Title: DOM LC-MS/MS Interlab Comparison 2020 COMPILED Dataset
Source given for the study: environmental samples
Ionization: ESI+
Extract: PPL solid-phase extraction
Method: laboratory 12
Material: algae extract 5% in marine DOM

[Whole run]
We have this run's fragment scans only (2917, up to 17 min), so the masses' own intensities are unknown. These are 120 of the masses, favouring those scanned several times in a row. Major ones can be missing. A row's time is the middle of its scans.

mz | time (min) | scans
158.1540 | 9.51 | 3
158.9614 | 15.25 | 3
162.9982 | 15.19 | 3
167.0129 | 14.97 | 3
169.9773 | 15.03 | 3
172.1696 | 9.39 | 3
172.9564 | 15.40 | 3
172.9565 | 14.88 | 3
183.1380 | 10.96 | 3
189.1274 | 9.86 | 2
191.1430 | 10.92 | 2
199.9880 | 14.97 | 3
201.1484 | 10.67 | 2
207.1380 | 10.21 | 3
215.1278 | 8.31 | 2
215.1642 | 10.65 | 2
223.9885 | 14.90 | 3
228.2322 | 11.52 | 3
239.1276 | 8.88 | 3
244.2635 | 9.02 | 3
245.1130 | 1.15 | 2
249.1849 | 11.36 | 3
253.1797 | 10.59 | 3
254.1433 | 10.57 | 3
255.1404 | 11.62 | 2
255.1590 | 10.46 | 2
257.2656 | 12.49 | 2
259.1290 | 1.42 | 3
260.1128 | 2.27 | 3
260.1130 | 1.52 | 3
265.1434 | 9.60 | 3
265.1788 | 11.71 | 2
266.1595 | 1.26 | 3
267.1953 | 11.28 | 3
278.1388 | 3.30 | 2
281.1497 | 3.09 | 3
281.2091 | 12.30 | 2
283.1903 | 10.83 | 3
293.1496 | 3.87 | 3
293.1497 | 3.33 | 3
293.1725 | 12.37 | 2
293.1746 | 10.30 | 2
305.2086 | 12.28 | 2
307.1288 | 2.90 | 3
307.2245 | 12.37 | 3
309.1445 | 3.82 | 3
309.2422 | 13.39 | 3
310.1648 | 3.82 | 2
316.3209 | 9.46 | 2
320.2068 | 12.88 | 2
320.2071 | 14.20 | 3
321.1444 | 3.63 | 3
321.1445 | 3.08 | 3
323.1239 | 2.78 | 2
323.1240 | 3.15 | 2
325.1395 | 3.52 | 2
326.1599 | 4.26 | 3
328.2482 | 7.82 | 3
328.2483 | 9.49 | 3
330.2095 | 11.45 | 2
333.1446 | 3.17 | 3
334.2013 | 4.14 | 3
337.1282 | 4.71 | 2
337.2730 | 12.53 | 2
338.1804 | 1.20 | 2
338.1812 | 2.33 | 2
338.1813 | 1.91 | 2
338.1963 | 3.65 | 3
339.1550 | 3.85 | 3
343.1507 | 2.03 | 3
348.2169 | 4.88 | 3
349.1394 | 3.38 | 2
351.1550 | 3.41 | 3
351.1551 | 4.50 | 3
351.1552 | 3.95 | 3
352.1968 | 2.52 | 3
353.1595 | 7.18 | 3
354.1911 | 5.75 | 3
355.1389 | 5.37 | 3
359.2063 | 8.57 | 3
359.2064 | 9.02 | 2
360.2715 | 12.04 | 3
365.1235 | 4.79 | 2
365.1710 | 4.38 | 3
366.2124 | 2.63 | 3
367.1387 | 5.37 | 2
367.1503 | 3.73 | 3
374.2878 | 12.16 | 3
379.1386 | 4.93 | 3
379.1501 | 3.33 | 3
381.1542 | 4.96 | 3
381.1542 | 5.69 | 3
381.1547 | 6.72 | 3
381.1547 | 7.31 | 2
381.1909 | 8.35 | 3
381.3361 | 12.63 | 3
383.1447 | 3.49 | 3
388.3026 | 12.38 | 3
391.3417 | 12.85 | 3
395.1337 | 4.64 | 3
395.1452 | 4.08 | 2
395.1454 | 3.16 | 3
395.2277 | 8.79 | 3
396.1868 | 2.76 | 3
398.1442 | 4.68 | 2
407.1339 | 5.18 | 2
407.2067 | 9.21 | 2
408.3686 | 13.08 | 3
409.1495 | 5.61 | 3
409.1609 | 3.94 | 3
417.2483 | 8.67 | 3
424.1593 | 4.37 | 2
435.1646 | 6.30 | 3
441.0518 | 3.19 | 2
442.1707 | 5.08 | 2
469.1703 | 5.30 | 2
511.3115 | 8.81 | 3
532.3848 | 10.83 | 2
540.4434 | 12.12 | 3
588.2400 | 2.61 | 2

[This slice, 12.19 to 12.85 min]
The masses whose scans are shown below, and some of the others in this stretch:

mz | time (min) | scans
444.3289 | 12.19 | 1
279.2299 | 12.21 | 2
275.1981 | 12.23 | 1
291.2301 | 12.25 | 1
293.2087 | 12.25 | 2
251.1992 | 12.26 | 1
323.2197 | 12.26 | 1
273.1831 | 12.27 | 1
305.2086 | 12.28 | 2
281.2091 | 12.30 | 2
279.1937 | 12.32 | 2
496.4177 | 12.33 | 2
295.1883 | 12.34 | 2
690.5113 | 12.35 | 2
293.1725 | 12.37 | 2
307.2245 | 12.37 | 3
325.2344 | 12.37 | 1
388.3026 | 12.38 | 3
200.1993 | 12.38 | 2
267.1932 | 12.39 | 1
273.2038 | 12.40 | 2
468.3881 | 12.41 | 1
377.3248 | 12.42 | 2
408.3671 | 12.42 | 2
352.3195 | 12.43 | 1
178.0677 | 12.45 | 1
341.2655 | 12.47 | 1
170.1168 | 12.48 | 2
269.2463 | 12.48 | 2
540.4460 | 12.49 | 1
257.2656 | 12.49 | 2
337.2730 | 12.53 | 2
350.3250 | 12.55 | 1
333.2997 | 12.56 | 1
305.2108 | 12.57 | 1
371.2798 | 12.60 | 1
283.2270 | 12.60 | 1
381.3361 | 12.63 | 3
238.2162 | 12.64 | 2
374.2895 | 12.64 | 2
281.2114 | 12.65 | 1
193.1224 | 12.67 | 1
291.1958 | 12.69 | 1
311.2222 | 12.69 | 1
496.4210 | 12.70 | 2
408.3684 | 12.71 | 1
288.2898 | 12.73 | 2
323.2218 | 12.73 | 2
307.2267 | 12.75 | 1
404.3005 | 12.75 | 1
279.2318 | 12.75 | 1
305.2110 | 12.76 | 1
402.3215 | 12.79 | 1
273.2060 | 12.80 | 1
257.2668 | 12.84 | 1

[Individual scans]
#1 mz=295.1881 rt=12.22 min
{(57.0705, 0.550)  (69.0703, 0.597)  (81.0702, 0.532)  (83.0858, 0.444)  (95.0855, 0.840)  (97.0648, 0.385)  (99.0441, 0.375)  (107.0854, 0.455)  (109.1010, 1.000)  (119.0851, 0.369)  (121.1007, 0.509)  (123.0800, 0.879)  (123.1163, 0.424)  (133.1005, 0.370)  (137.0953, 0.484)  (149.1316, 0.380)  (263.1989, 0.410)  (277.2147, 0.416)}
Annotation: Precursor loses C6H10O4 to 149.1316. Low-mass fragments fit 83.0858 C6H11+, 81.0702 C6H9+, 69.0703 C5H9+, 57.0705 C4H9+.

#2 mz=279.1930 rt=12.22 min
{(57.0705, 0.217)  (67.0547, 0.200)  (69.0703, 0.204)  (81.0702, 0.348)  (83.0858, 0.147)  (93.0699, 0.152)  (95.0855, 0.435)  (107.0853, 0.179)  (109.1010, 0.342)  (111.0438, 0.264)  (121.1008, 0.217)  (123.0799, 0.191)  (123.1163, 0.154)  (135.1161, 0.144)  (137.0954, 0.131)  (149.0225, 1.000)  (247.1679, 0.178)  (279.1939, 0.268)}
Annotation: Precursor loses CH4O to 247.1679. Low-mass fragments fit 83.0858 C6H11+, 81.0702 C6H9+, 69.0703 C5H9+, 67.0547 C5H7+, 57.0705 C4H9+.

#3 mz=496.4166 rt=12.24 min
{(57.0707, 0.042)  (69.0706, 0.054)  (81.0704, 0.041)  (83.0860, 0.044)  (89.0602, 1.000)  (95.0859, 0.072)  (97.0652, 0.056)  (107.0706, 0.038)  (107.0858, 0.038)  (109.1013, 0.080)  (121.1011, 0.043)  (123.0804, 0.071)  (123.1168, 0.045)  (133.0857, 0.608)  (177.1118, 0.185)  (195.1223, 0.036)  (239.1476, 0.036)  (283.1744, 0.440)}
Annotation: Low-mass fragments fit 97.0652 C6H9O+, 95.0859 C7H11+, 89.0602 C4H9O2+, 69.0706 C5H9+.

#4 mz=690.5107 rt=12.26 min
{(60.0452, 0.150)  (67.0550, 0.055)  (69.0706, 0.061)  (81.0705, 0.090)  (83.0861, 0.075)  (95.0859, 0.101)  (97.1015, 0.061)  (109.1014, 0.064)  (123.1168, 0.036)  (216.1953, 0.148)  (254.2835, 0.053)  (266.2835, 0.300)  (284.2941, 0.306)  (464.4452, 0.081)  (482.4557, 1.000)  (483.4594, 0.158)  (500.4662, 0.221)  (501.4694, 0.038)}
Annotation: Low-mass fragments fit 97.1015 C7H13+, 95.0859 C7H11+, 83.0861 C6H11+, 81.0705 C6H9+, 69.0706 C5H9+, 67.0550 C5H7+, 60.0452 C2H6NO+.

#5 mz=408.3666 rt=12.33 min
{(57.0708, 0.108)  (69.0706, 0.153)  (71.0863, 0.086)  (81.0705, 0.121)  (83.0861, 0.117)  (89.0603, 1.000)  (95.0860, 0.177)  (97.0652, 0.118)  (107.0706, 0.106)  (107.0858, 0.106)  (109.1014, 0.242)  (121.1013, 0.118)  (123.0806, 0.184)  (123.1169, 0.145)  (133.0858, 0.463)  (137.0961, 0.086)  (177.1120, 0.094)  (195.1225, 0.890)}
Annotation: Low-mass fragments fit 107.0858 C8H11+, 107.0706 C4H11O3+, 97.0652 C6H9O+, 95.0860 C7H11+, 89.0603 C4H9O2+, 83.0861 C6H11+, 81.0705 C6H9+, 71.0863 C5H11+, 69.0706 C5H9+, 57.0708 C4H9+.

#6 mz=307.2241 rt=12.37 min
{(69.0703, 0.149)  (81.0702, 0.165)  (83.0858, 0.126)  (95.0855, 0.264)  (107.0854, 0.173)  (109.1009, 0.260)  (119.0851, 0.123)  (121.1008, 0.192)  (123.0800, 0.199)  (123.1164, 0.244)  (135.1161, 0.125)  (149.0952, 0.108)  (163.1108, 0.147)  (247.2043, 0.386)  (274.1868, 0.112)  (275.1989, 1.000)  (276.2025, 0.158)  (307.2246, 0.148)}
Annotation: Precursor loses CH4O to 275.1989, C2H4O2 to 247.2043. Low-mass fragments fit 83.0858 C6H11+, 81.0702 C6H9+, 69.0703 C5H9+.

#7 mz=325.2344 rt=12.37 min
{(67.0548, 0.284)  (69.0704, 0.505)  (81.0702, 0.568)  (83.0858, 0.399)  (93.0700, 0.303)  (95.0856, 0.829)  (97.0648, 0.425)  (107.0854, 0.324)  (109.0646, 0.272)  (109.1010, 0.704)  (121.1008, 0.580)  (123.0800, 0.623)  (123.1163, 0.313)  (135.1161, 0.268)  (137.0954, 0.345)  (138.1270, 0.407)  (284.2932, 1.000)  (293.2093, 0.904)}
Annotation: Precursor loses CH4O to 293.2093. Low-mass fragments fit 83.0858 C6H11+, 81.0702 C6H9+, 69.0704 C5H9+, 67.0548 C5H7+.

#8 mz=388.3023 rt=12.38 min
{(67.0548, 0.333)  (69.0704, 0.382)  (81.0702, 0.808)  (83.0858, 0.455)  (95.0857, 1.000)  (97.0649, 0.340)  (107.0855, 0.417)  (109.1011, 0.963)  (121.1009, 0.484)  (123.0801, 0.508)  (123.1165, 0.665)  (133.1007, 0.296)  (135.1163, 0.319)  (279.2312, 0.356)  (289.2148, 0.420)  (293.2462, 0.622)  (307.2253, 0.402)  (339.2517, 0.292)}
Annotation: Low-mass fragments fit 83.0858 C6H11+, 81.0702 C6H9+, 69.0704 C5H9+, 67.0548 C5H7+.

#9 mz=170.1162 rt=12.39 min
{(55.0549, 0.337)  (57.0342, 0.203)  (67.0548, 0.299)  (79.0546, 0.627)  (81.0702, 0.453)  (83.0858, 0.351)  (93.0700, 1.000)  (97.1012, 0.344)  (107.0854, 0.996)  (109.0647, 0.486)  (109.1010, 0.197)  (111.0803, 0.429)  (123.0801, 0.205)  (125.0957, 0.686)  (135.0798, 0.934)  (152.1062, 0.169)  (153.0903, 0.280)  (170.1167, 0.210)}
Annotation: Precursor loses NH3 to 153.0903, H2O to 152.1062, CH3NO to 125.0957, C3H9NO2 to 79.0546. Low-mass fragments fit 83.0858 C6H11+, 81.0702 C6H9+, 79.0546 C6H7+, 67.0548 C5H7+.

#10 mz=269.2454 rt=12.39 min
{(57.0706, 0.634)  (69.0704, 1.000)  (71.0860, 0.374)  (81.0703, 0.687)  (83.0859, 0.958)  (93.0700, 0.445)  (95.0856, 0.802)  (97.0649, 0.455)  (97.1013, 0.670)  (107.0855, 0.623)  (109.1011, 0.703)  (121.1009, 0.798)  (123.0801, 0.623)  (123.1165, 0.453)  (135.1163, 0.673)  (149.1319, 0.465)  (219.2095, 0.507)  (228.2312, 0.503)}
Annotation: Low-mass fragments fit 69.0704 C5H9+, 57.0706 C4H9+.

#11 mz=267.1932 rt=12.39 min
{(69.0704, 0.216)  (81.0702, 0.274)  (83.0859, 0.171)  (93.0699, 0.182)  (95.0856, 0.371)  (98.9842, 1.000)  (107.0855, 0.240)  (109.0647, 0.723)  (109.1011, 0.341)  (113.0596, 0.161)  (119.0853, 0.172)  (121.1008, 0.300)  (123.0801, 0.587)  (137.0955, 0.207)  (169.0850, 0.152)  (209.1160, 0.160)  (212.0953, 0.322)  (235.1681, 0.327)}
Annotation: Precursor loses CH4O to 235.1681. Low-mass fragments fit 83.0859 C6H11+, 69.0704 C5H9+.

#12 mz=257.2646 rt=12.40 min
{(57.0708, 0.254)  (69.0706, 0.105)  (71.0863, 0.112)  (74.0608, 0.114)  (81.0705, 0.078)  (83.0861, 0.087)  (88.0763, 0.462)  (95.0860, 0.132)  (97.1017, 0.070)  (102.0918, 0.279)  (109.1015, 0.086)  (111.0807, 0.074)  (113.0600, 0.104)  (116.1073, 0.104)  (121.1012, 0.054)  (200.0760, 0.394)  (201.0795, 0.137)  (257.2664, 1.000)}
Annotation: Low-mass fragments fit 57.0708 C4H9+.

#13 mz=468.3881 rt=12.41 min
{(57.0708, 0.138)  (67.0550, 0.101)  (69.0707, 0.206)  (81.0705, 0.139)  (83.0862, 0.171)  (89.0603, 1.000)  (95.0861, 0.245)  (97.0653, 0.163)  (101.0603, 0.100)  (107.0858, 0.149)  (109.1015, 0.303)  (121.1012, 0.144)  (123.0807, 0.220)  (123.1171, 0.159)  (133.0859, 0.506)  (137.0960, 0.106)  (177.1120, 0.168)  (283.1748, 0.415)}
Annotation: Ion C24H54NO7+, likely [M+NH4]+ of C24H50O7; structure open. (p = 0.73). Likely class: Organooxygen compounds. A better scan would help confirm this.
Fragment ions:
  m/z 57.0708 C4H9+
  m/z 67.0550 C5H7+
  m/z 69.0707 C5H9+
  m/z 81.0705 C6H9+
  m/z 83.0862 C6H11+
  m/z 95.0861 C7H11+
  m/z 97.0653 C6H9O+
  m/z 101.0603 C5H9O2+
  m/z 107.0858 C8H11+
  m/z 109.1015 C8H13+
  m/z 123.1171 C9H15+
Possible structures for C24H50O7 [M+NH4]+ (probability):
  Hexaethylene glycol monododecyl ether, CCCCCCCCCCCCOCCOCCOCCOCCOCCOCCO: 27%
  CCCCCCCCCCC(C)OCCOCCOCCOCCOCCOCCO (in silico): 3%
  other: 70%

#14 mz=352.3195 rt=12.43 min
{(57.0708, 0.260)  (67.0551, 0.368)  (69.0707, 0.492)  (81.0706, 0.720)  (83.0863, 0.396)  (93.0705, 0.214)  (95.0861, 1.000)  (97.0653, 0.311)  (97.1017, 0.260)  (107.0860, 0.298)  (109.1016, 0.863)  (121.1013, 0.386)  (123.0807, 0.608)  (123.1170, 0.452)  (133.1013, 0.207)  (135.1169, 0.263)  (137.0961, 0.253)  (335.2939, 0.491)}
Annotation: Ion C22H42NO2+, likely [M+NH4]+ of C22H38O2; structure open. (p = 0.88). Likely class: Fatty Acyls.
Fragment ions:
  m/z 57.0708 C4H9+
  m/z 67.0551 C5H7+
  m/z 69.0707 C5H9+
  m/z 81.0706 C6H9+
  m/z 83.0863 C6H11+
  m/z 93.0705 C7H9+
  m/z 95.0861 C7H11+
  m/z 97.0653 C6H9O+
  m/z 97.1017 C7H13+
  m/z 107.0860 C8H11+
  m/z 109.1016 C8H13+
  m/z 123.1170 C9H15+
  m/z 135.1169 C10H15+
  m/z 137.0961 C9H13O+

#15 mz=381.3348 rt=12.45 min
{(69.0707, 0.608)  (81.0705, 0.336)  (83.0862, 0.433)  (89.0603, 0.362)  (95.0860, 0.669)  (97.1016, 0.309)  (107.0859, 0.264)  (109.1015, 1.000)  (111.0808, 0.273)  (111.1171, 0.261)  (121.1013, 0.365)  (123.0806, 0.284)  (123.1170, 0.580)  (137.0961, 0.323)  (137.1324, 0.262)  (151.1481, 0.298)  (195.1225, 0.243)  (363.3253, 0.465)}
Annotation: The ion is C24H45O3+. (p = 0.94).
Fragment ions:
  m/z 69.0707 C5H9+
  m/z 81.0705 C6H9+
  m/z 83.0862 C6H11+
  m/z 95.0860 C7H11+
  m/z 97.1016 C7H13+
  m/z 107.0859 C8H11+
  m/z 109.1015 C8H13+
  m/z 111.0808 C7H11O+
  m/z 111.1171 C8H15+
  m/z 123.1170 C9H15+
  m/z 137.0961 C9H13O+

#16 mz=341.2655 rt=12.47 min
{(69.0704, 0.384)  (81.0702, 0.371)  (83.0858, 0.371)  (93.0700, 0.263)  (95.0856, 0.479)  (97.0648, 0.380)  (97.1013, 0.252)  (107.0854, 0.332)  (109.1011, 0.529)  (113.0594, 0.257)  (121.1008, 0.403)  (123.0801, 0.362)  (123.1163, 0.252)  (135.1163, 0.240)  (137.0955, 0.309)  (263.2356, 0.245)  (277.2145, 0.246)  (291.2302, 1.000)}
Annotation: Low-mass fragments fit 83.0858 C6H11+, 81.0702 C6H9+, 69.0704 C5H9+.

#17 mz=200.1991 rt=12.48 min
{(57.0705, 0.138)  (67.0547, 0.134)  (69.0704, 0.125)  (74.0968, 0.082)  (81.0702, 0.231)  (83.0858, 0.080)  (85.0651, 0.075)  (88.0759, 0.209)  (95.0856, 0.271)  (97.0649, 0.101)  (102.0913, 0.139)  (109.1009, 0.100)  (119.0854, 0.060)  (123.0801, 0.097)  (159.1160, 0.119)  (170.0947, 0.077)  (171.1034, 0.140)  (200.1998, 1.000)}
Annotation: Not annotated.

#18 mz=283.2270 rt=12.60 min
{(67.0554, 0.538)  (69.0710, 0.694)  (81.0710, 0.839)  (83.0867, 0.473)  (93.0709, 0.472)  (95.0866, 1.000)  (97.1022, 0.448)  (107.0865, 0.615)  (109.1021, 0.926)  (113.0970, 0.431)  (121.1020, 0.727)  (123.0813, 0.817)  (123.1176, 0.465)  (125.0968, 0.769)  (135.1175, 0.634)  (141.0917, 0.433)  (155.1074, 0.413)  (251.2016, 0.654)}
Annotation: The ion is C17H31O3+. (p = 0.99).
Fragment ions:
  m/z 67.0554 C5H7+
  m/z 69.0710 C5H9+
  m/z 81.0710 C6H9+
  m/z 83.0867 C6H11+
  m/z 93.0709 C7H9+
  m/z 95.0866 C7H11+
  m/z 97.1022 C7H13+
  m/z 107.0865 C8H11+
  m/z 109.1021 C8H13+
  m/z 113.0970 C7H13O+
  m/z 123.1176 C9H15+
  m/z 125.0968 C8H13O+
  m/z 135.1175 C10H15+
  m/z 141.0917 C8H13O2+
  m/z 155.1074 C9H15O2+
  m/z 251.2016 C16H27O2+

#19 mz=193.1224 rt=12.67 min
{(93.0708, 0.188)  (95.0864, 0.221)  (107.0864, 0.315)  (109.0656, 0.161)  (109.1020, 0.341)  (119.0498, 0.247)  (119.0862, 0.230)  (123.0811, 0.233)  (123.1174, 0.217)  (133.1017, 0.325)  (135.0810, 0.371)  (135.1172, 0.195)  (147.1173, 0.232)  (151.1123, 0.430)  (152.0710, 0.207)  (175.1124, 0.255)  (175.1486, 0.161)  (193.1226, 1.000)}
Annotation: The ion is C12H17O2+. (p = 1.00).
Fragment ions:
  m/z 93.0708 C7H9+
  m/z 95.0864 C7H11+
  m/z 107.0864 C8H11+
  m/z 109.0656 C7H9O+
  m/z 109.1020 C8H13+
  m/z 119.0498 C8H7O+
  m/z 119.0862 C9H11+
  m/z 123.1174 C9H15+
  m/z 135.1172 C10H15+
  m/z 147.1173 C11H15+
  m/z 151.1123 C10H15O+
  m/z 175.1124 C12H15O+
  m/z 193.1226 C12H17O2+ precursor

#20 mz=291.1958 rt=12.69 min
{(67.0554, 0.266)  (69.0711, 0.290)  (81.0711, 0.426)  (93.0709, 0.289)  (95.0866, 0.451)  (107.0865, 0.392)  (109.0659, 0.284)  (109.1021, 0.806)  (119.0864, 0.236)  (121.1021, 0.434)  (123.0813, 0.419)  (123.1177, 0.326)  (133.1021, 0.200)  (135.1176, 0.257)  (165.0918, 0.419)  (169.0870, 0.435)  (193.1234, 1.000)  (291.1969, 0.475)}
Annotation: The ion is C18H27O3+. (p = 1.00).
Fragment ions:
  m/z 67.0554 C5H7+
  m/z 69.0711 C5H9+
  m/z 81.0711 C6H9+
  m/z 93.0709 C7H9+
  m/z 95.0866 C7H11+
  m/z 107.0865 C8H11+
  m/z 109.0659 C7H9O+
  m/z 109.1021 C8H13+
  m/z 119.0864 C9H11+
  m/z 123.1177 C9H15+
  m/z 135.1176 C10H15+
  m/z 165.0918 C10H13O2+
  m/z 169.0870 C9H13O3+
  m/z 193.1234 C12H17O2+
  m/z 291.1969 C18H27O3+ precursor

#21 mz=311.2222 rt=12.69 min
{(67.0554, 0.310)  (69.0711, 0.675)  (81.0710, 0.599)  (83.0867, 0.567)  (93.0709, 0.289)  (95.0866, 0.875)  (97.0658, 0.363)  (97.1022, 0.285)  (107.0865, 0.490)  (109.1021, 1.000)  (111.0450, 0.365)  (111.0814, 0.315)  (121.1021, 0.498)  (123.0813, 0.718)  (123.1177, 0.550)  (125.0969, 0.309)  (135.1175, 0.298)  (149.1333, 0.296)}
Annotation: The ion is C18H31O4+. (p = 1.00).
Fragment ions:
  m/z 67.0554 C5H7+
  m/z 69.0711 C5H9+
  m/z 81.0710 C6H9+
  m/z 83.0867 C6H11+
  m/z 93.0709 C7H9+
  m/z 95.0866 C7H11+
  m/z 97.0658 C6H9O+
  m/z 97.1022 C7H13+
  m/z 107.0865 C8H11+
  m/z 109.1021 C8H13+
  m/z 111.0450 C6H7O2+
  m/z 111.0814 C7H11O+
  m/z 123.1177 C9H15+
  m/z 125.0969 C8H13O+
  m/z 135.1175 C10H15+
  m/z 149.1333 C11H17+

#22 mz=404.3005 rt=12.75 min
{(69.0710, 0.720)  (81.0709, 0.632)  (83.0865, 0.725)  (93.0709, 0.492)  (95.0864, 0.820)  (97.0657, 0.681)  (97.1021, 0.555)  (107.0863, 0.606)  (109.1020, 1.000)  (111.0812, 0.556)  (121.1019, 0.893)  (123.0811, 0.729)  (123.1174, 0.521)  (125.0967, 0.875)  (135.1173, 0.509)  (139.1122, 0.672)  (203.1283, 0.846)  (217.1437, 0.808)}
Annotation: Ion C21H42NO6+, likely [M+NH4]+ of C21H38O6; structure open. (p = 0.91). Likely class: Fatty Acyls.
Fragment ions:
  m/z 69.0710 C5H9+
  m/z 81.0709 C6H9+
  m/z 83.0865 C6H11+
  m/z 93.0709 C7H9+
  m/z 95.0864 C7H11+
  m/z 97.0657 C6H9O+
  m/z 97.1021 C7H13+
  m/z 107.0863 C8H11+
  m/z 109.1020 C8H13+
  m/z 111.0812 C7H11O+
  m/z 123.1174 C9H15+
  m/z 125.0967 C8H13O+
  m/z 135.1173 C10H15+
  m/z 139.1122 C9H15O+
  m/z 203.1283 C10H19O4+

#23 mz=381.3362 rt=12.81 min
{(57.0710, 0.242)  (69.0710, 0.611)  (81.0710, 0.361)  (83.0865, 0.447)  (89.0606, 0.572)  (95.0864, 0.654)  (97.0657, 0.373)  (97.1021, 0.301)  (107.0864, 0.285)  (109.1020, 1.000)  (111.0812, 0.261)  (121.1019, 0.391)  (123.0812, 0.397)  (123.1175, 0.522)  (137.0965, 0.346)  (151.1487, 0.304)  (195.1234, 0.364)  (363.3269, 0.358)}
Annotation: The ion is C24H45O3+. (p = 0.94).
Fragment ions:
  m/z 57.0710 C4H9+
  m/z 69.0710 C5H9+
  m/z 81.0710 C6H9+
  m/z 83.0865 C6H11+
  m/z 95.0864 C7H11+
  m/z 97.0657 C6H9O+
  m/z 97.1021 C7H13+
  m/z 107.0864 C8H11+
  m/z 109.1020 C8H13+
  m/z 111.0812 C7H11O+
  m/z 123.1175 C9H15+
  m/z 137.0965 C9H13O+
  m/z 151.1487 C11H19+

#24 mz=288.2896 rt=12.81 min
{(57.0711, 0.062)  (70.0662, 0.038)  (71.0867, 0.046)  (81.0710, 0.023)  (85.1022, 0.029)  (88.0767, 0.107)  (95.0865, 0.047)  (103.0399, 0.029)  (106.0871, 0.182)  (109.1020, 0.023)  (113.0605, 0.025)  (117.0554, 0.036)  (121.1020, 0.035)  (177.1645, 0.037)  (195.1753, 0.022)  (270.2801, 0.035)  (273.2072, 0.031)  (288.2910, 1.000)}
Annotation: The ion is C17H38NO2+. (p = 1.00).
Fragment ions:
  m/z 57.0711 C4H9+
  m/z 71.0867 C5H11+
  m/z 81.0710 C6H9+
  m/z 85.1022 C6H13+
  m/z 95.0865 C7H11+
  m/z 109.1020 C8H13+
  m/z 270.2801 C17H36NO+
  m/z 288.2910 C17H38NO2+ precursor

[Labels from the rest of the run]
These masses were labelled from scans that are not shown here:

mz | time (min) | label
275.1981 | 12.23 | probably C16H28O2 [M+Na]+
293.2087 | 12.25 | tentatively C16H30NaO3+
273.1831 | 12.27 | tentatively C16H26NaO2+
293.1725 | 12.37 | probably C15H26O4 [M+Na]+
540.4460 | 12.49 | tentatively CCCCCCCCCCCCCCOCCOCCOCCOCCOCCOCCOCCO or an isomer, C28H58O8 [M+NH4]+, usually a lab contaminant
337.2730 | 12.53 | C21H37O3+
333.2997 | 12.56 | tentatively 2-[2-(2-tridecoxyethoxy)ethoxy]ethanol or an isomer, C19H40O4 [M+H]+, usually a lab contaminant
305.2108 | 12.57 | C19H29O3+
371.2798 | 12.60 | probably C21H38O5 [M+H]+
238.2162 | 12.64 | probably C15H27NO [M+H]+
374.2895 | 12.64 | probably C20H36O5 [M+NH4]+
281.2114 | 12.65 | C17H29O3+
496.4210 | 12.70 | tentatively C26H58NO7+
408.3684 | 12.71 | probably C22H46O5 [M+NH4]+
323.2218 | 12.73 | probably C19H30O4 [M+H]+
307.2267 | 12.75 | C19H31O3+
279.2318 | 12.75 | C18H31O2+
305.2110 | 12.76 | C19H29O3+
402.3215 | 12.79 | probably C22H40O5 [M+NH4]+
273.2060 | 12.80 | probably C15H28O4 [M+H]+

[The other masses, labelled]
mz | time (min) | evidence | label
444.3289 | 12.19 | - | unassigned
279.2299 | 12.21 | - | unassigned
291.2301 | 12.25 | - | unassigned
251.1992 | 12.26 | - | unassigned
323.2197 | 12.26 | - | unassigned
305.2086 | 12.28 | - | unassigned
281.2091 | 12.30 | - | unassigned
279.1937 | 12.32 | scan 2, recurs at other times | unassigned (perhaps background, or a peak's tail)
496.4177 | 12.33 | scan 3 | unassigned
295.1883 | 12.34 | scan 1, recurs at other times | unassigned (perhaps background, or a peak's tail)
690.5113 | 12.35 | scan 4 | unassigned
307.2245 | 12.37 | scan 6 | unassigned
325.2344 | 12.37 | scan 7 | unassigned
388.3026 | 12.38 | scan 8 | unassigned
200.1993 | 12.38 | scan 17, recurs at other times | unassigned (perhaps background, or a peak's tail)
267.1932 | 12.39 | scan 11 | unassigned
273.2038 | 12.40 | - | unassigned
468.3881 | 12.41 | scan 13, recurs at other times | probably C24H50O7 [M+NH4]+ (perhaps background, or a peak's tail)
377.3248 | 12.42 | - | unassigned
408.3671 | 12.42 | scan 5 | unassigned
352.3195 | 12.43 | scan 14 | probably C22H38O2 [M+NH4]+
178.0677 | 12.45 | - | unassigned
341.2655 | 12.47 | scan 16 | unassigned
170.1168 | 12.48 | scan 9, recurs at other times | unassigned (perhaps background, or a peak's tail)
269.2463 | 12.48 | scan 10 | unassigned
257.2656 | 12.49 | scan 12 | unassigned
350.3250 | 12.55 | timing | probably [M+NH4]+ of the molecule that gives 333.2997 (tentatively 2-[2-(2-tridecoxyethoxy)ethoxy]ethanol or an isomer), usually a lab contaminant
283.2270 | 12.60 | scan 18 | C17H31O3+
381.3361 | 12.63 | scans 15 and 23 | C24H45O3+
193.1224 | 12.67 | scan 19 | C12H17O2+
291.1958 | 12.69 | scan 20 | C18H27O3+
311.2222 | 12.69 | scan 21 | C18H31O4+
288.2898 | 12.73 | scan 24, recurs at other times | C17H38NO2+ (perhaps background, or a peak's tail)
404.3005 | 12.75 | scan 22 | probably C21H38O6 [M+NH4]+
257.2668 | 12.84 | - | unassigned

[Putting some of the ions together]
- At 12.56 min, 2 masses probably come from one molecule, tentatively 2-[2-(2-tridecoxyethoxy)ethoxy]ethanol or an isomer (C19H40O4), usually a lab contaminant: 333.2997 [M+H]+ and 350.3250 [M+NH4]+.